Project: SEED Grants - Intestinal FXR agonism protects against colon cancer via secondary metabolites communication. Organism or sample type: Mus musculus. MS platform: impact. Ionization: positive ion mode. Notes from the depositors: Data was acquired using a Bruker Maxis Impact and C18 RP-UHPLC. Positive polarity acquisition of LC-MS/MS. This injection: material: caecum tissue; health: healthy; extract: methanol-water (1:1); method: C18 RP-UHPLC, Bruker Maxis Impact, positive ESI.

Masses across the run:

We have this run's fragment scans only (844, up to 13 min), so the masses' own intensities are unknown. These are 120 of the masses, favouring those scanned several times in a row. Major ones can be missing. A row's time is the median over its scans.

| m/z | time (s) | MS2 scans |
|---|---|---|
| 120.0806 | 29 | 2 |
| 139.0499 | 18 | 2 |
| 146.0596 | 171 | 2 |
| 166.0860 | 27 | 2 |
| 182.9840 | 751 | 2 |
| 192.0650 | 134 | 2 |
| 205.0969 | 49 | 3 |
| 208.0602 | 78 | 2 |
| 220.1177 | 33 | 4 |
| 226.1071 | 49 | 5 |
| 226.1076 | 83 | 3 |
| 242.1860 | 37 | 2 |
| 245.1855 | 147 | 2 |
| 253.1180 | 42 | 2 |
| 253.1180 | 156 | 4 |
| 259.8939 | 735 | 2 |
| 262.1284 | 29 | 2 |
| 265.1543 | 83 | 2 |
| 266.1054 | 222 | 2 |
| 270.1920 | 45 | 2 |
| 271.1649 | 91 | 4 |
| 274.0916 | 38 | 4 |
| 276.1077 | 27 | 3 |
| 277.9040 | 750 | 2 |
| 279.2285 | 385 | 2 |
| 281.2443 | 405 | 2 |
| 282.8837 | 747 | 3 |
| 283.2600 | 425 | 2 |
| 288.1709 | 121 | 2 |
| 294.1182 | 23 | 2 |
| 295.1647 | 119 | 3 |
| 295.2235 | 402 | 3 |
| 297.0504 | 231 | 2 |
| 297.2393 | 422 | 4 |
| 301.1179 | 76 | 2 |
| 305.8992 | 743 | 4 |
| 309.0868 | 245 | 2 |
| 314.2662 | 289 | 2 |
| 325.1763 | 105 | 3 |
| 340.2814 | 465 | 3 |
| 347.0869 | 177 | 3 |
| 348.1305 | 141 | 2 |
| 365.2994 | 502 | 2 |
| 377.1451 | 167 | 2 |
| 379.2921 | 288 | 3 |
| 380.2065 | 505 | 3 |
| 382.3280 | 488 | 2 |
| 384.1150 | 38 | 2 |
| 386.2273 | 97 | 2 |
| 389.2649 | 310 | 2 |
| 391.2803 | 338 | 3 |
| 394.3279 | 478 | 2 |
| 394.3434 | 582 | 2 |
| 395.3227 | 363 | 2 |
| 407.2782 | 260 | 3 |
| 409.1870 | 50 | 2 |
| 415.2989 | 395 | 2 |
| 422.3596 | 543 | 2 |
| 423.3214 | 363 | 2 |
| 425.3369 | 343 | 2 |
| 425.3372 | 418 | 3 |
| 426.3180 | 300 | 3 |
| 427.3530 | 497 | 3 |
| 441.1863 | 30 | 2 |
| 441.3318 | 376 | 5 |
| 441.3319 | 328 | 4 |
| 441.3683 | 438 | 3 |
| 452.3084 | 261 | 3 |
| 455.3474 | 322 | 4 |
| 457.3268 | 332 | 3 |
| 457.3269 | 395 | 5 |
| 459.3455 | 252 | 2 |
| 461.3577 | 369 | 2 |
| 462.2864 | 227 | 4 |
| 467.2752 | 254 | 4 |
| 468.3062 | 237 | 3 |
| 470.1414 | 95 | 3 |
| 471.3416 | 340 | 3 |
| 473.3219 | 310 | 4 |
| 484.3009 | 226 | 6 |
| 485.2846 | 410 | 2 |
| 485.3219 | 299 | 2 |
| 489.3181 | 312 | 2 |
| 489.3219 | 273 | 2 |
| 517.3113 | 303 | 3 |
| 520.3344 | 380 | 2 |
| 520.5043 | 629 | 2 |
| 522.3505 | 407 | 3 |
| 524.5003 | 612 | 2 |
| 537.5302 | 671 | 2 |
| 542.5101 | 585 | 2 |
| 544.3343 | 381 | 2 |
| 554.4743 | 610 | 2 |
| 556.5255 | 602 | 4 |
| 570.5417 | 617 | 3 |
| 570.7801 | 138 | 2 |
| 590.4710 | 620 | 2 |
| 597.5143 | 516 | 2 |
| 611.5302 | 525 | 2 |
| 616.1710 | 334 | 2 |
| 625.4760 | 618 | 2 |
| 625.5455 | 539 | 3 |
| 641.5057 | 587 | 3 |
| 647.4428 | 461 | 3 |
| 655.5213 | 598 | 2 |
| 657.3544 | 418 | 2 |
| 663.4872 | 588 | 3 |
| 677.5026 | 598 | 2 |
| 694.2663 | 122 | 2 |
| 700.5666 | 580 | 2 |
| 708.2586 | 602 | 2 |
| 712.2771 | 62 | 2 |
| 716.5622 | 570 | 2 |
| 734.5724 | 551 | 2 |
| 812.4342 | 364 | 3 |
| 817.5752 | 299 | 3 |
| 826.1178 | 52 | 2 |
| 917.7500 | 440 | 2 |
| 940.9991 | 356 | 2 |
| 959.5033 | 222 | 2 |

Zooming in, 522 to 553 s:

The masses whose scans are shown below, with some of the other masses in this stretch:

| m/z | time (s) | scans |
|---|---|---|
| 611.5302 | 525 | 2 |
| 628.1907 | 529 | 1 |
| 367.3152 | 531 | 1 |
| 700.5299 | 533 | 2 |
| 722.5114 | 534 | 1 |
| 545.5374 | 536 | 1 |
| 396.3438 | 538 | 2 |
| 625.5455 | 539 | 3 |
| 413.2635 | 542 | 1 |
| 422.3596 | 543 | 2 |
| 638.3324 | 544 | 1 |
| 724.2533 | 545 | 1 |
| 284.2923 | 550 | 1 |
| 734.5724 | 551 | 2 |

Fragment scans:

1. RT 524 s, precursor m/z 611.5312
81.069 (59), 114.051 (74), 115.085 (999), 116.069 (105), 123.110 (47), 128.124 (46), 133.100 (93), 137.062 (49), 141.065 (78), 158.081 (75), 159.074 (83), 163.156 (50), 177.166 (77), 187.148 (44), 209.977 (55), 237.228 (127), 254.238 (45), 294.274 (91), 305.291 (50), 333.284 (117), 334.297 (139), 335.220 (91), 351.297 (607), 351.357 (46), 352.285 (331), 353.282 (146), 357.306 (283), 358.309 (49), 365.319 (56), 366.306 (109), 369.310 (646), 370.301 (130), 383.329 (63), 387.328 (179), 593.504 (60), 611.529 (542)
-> Ion C36H71N2O5+, likely [M+H]+ of C36H70N2O5; structure open. Class: Carboxylic acids and derivatives.
Annotated peaks:
- 81.069: C6H9+
- 115.085: C5H11N2O+
- 116.069: C5H10NO2+
- 133.100: C10H13+
- 141.065: C6H9N2O2+
- 158.081: C7H12NO3+
- 159.074: C6H11N2O3+
- 187.148: C14H19+
- 305.291: C20H37N2+
- 335.220: C20H31O4+
- 351.297: C21H39N2O2+
- 351.357: C24H47O+
- 352.285: C21H38NO3+
- 353.282: C20H37N2O3+
- 357.306: C20H41N2O3+
- 365.319: C22H41N2O2+
- 369.310: C21H41N2O3+
- 383.329: C22H43N2O3+
- 611.529: C36H71N2O5+ precursor
Candidates for C36H70N2O5 [M+H]+, with the chance of each:
- 0.08 CCCCCCCCCCCCCC(CC(=O)NC(CCCN)C(=O)O)OC(=O)CCCCCCCCCCCC(C)C (in silico)
- 0.03 CCCCCCCCCCCCCCC(=O)OC(CCCCCCCCCCCCC)CC(=O)NC(CCCN)C(=O)O (in silico)
- 0.03 CC(C)CCCCCCCCCCCC(=O)OC(CCCCCCCCCCC(C)C)CC(=O)NC(CCCN)C(=O)O (in silico)
- 0.86 something else

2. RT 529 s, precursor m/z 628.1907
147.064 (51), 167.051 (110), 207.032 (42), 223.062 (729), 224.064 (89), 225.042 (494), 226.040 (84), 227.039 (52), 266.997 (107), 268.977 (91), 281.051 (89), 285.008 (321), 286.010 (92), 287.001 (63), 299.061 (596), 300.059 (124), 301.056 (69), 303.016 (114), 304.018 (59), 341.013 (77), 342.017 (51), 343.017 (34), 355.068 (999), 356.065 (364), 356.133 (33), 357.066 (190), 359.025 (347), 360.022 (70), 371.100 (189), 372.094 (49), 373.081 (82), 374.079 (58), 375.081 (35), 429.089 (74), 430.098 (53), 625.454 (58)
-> Reads as siloxane background ion.

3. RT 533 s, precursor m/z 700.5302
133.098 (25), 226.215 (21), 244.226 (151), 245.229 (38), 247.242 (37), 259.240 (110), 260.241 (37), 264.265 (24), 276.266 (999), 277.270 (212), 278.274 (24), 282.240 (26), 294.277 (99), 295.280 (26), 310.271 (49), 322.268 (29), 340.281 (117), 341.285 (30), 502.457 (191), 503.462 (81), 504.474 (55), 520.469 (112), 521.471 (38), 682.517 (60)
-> [M+H]+ of HexCer 33:2;O3, C39H73NO9.
Annotated peaks:
- 244.226: C14H30NO2+
- 259.240: C19H31+
- 276.266: C19H34N+
- 294.277: C19H36NO+
- 310.271: C19H36NO2+
- 340.281: C20H38NO3+
- 502.457: C33H60NO2+
- 504.474: C33H62NO2+
- 520.469: C33H62NO3+
- 682.517: C39H72NO8+ (H2O lost)

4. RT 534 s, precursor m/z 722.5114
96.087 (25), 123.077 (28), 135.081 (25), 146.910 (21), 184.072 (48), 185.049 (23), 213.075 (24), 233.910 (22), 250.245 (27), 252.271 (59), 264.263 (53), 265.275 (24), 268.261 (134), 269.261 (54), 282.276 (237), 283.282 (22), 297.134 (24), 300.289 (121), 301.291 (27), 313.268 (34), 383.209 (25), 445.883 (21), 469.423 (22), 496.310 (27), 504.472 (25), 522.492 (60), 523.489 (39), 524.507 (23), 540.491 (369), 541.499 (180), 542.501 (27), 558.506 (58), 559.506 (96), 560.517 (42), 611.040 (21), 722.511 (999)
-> Elutes with scan 3, and together they fit one molecule, C39H73NO9, as [M+H]+ there and [M+Na]+ here. A weak lead: HexCer 33:2;O3, C39H73NO9, [M+Na]+. This ion alone may not settle the call.
Annotated peaks:
- 123.077: C6H12NaO+
- 135.081: C9H11O+
- 213.075: C10H13O5+
- 264.263: C16H35NNa+
- 268.261: C17H34NO+
- 282.276: C18H36NO+
- 297.134: C15H21O6+
- 300.289: C18H38NO2+
- 469.423: C29H57O4+
- 522.492: C33H64NO3+
- 523.489: C37H63O+
- 524.507: C33H66NO3+
- 540.491: C33H66NO4+
- 558.506: C33H68NO5+
- 722.511: C39H73NNaO9+ precursor

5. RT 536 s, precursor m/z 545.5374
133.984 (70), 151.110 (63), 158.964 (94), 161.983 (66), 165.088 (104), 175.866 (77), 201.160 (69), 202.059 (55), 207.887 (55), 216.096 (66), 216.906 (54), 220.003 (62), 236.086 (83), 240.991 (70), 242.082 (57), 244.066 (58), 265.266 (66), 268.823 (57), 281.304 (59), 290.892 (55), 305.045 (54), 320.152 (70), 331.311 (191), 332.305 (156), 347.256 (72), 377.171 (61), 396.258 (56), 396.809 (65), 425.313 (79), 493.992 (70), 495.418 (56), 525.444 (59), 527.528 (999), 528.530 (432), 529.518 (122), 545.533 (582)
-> Precursor loses H2O to 527.528. Formula candidates: C36H69N2O+, score 0.74. If right, neutral C36H68N2O, [M+H]+. Assuming C36H69N2O+: fragments: 527.528 C36H67N2+, 331.311 C22H39N2+, 265.266 C17H33N2+, 151.110 C10H15O+. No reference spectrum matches.

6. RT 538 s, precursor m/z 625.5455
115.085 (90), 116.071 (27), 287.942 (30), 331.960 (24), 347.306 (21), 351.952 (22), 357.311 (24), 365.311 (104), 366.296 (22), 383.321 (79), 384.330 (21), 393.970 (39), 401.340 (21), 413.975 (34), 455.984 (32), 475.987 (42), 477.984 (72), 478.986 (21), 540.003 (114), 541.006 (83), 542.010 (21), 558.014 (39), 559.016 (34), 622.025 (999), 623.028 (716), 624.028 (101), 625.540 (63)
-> Composition C37H73N2O5+; not identified further. Some main peaks are unassigned, so the spectrum may be mixed.

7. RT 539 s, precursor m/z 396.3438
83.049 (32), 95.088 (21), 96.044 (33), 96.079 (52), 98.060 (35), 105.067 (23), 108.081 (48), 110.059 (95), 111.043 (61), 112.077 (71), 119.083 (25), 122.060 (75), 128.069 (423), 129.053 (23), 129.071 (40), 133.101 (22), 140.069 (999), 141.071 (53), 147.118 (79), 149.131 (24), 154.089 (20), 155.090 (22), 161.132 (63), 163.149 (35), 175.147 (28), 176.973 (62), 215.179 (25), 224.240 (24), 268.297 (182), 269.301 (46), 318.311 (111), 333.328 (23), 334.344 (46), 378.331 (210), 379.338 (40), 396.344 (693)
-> Composition C24H46NO3+; not identified further.
Annotated peaks:
- 96.079: C6H10N+
- 108.081: C7H10N+
- 110.059: C6H8NO+
- 111.043: C6H7O2+
- 112.077: C6H10NO+
- 122.060: C7H8NO+
- 128.069: C6H10NO2+
- 140.069: C7H10NO2+
- 161.132: C12H17+
- 268.297: C18H38N+
- 318.311: C22H40N+ (C2H6O3 lost)
- 334.344: C23H44N+ (CH2O3 lost)
- 378.331: C24H44NO2+ (H2O lost)
- 396.344: C24H46NO3+ precursor

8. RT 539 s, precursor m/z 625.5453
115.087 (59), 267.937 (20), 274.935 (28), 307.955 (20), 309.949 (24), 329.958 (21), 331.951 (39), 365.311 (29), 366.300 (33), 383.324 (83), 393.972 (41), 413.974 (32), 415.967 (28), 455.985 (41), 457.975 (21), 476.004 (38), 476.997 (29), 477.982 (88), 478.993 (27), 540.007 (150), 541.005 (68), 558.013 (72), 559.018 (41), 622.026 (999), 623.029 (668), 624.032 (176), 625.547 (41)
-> Ion formula probably C37H73N2O5+. A better scan would help confirm this. Some main peaks are unassigned, so the spectrum may be mixed.

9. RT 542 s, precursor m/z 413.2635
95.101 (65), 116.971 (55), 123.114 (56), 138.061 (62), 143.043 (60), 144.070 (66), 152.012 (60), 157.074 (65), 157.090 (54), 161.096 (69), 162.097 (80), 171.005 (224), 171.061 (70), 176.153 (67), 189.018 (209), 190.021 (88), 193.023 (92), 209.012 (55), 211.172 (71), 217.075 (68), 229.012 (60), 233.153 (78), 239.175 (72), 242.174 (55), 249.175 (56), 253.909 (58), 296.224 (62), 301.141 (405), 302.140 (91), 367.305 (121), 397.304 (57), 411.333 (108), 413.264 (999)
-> Tentatively Diisooctyl phthalate, CC(C)CCCCCOC(=O)c1ccccc1C(=O)OCCCCCC(C)C or a related isomer (C24H38O4, [M+Na]+).

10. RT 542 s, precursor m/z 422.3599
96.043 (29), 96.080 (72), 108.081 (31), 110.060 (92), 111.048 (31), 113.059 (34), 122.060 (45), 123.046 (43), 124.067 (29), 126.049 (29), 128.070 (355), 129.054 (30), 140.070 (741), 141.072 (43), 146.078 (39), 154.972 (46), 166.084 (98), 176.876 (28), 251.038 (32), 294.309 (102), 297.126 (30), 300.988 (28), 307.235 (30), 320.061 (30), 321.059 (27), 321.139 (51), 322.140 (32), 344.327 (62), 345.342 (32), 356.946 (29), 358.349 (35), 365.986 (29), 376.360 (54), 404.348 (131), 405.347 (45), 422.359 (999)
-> Ion formula probably C26H48NO3+.
Annotated peaks:
- 96.080: C6H10N+
- 108.081: C7H10N+
- 110.060: C6H8NO+
- 113.059: C6H9O2+
- 122.060: C7H8NO+
- 128.070: C6H10NO2+
- 129.054: C6H9O3+
- 140.070: C7H10NO2+
- 166.084: C9H12NO2+
- 344.327: C24H42N+ (C2H6O3 lost)
- 358.349: C25H44N+ (CH2O2 + H2O lost)
- 376.360: C25H46NO+ (CH2O2 lost)
- 404.348: C26H46NO2+ (H2O lost)
- 422.359: C26H48NO3+ precursor

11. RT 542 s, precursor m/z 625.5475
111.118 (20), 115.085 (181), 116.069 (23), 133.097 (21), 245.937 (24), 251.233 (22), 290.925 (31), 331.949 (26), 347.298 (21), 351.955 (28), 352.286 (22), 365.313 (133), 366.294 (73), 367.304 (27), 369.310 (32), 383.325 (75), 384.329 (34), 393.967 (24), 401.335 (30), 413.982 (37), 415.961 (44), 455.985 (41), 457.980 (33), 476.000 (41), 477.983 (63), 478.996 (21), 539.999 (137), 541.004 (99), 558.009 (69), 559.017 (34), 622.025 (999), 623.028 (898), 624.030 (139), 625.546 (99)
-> Composition C37H73N2O5+; not identified further. Some main peaks are unassigned, so the spectrum may be mixed.

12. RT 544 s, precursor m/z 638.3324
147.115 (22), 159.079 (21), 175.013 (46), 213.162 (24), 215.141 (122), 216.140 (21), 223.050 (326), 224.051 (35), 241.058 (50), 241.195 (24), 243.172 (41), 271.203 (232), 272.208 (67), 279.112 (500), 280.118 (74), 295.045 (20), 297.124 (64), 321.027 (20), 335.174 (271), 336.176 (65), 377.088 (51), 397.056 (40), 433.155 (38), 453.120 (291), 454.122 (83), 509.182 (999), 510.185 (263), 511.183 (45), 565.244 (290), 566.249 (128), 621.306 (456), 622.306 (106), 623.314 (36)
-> Tentatively CC(C)(C)c1ccc(OP2OCC3(CO2)COP(=O)(Oc2ccc(C(C)(C)C)cc2C(C)(C)C)OC3)c(C(C)(C)C)c1 (C33H50O7P2, [M+NH4]+).
Annotated peaks:
- 175.013: C6H8O4P+
- 215.141: C15H19O+
- 243.172: C17H23O+
- 271.203: C19H27O+
- 377.088: C15H23O7P2+
- 397.056: C17H19O7P2+
- 453.120: C21H27O7P2+
- 509.182: C25H35O7P2+
- 565.244: C29H43O7P2+ (C4H11N lost)
- 621.306: C33H51O7P2+ (NH3 lost)
Candidates for C33H50O7P2 [M+NH4]+, with the chance of each:
- 0.53 CC(C)(C)c1ccc(OP2OCC3(CO2)COP(=O)(Oc2ccc(C(C)(C)C)cc2C(C)(C)C)OC3)c(C(C)(C)C)c1
- 0.47 something else

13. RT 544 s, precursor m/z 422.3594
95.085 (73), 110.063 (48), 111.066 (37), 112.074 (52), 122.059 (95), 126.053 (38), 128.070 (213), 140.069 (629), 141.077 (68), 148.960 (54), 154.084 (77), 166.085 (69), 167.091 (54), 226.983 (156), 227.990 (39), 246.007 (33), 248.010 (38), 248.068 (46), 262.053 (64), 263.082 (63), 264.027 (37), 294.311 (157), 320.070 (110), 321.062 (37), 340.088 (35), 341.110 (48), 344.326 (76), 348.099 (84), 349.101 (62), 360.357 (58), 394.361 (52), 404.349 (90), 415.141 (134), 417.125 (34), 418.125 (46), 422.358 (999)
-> Ion formula probably C26H48NO3+. A better scan would help confirm this.
Annotated peaks:
- 95.085: C7H11+
- 112.074: C6H10NO+
- 122.059: C7H8NO+
- 126.053: C6H8NO2+
- 128.070: C6H10NO2+
- 140.069: C7H10NO2+
- 154.084: C8H12NO2+
- 166.085: C9H12NO2+
- 294.311: C20H40N+
- 360.357: C25H46N+ (CH2O3 lost)
- 404.349: C26H46NO2+ (H2O lost)
- 422.358: C26H48NO3+ precursor

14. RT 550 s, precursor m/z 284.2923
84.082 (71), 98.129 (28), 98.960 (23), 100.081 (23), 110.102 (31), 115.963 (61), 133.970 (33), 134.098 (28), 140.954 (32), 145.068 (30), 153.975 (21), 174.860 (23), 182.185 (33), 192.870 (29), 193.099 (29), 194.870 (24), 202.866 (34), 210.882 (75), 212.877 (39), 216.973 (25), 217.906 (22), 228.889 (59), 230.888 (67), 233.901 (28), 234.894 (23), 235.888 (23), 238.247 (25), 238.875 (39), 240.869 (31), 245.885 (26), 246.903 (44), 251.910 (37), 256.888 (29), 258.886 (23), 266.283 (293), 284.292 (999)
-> Ion formula probably C18H38NO+.

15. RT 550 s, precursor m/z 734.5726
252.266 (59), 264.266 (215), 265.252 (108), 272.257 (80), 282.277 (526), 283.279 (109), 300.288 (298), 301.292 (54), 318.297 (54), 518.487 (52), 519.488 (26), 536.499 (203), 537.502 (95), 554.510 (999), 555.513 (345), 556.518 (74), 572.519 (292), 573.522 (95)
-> Ion C40H80NO10+, likely [M+H]+ of C40H79NO10; structure open. Class: Sphingolipids.
Annotated peaks:
- 252.266: C17H34N+
- 264.266: C18H34N+
- 265.252: C18H33O+
- 272.257: C16H34NO2+
- 282.277: C18H36NO+
- 300.288: C18H38NO2+
- 318.297: C18H40NO3+
- 536.499: C34H66NO3+
- 554.510: C34H68NO4+
- 572.519: C34H70NO5+

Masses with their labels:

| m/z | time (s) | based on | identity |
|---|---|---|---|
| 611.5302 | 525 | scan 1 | probably C36H70N2O5 [M+H]+ |
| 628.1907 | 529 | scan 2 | probably a siloxane background ion |
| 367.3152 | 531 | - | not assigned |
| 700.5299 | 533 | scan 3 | HexCer 33:2;O3, C39H73NO9 [M+H]+ |
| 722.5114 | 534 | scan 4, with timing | probably [M+Na]+ of the molecule that gives 700.5299 (HexCer 33:2;O3) |
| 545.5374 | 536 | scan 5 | not assigned |
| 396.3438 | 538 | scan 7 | C24H46NO3+ |
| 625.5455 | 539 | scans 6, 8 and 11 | probably C37H73N2O5+ (the spectrum may be mixed) |
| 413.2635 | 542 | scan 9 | tentatively Diisooctyl phthalate or an isomer, C24H38O4 [M+Na]+, usually a lab contaminant |
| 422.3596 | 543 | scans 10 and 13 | tentatively C26H48NO3+ |
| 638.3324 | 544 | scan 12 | tentatively CC(C)(C)c1ccc(OP2OCC3(CO2)COP(=O)(Oc2ccc(C(C)(C)C)cc2C(C)(C)C)OC3)c(C(C)(C)C)c1, C33H50O7P2 [M+NH4]+, usually a lab contaminant |
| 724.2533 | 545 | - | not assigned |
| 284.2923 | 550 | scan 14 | tentatively C18H38NO+ |
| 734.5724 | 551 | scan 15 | probably C40H79NO10 [M+H]+ |

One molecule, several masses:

- At 533 s, 2 masses probably come from one molecule, HexCer 33:2;O3 (C39H73NO9): 700.5299 [M+H]+ and 722.5114 [M+Na]+.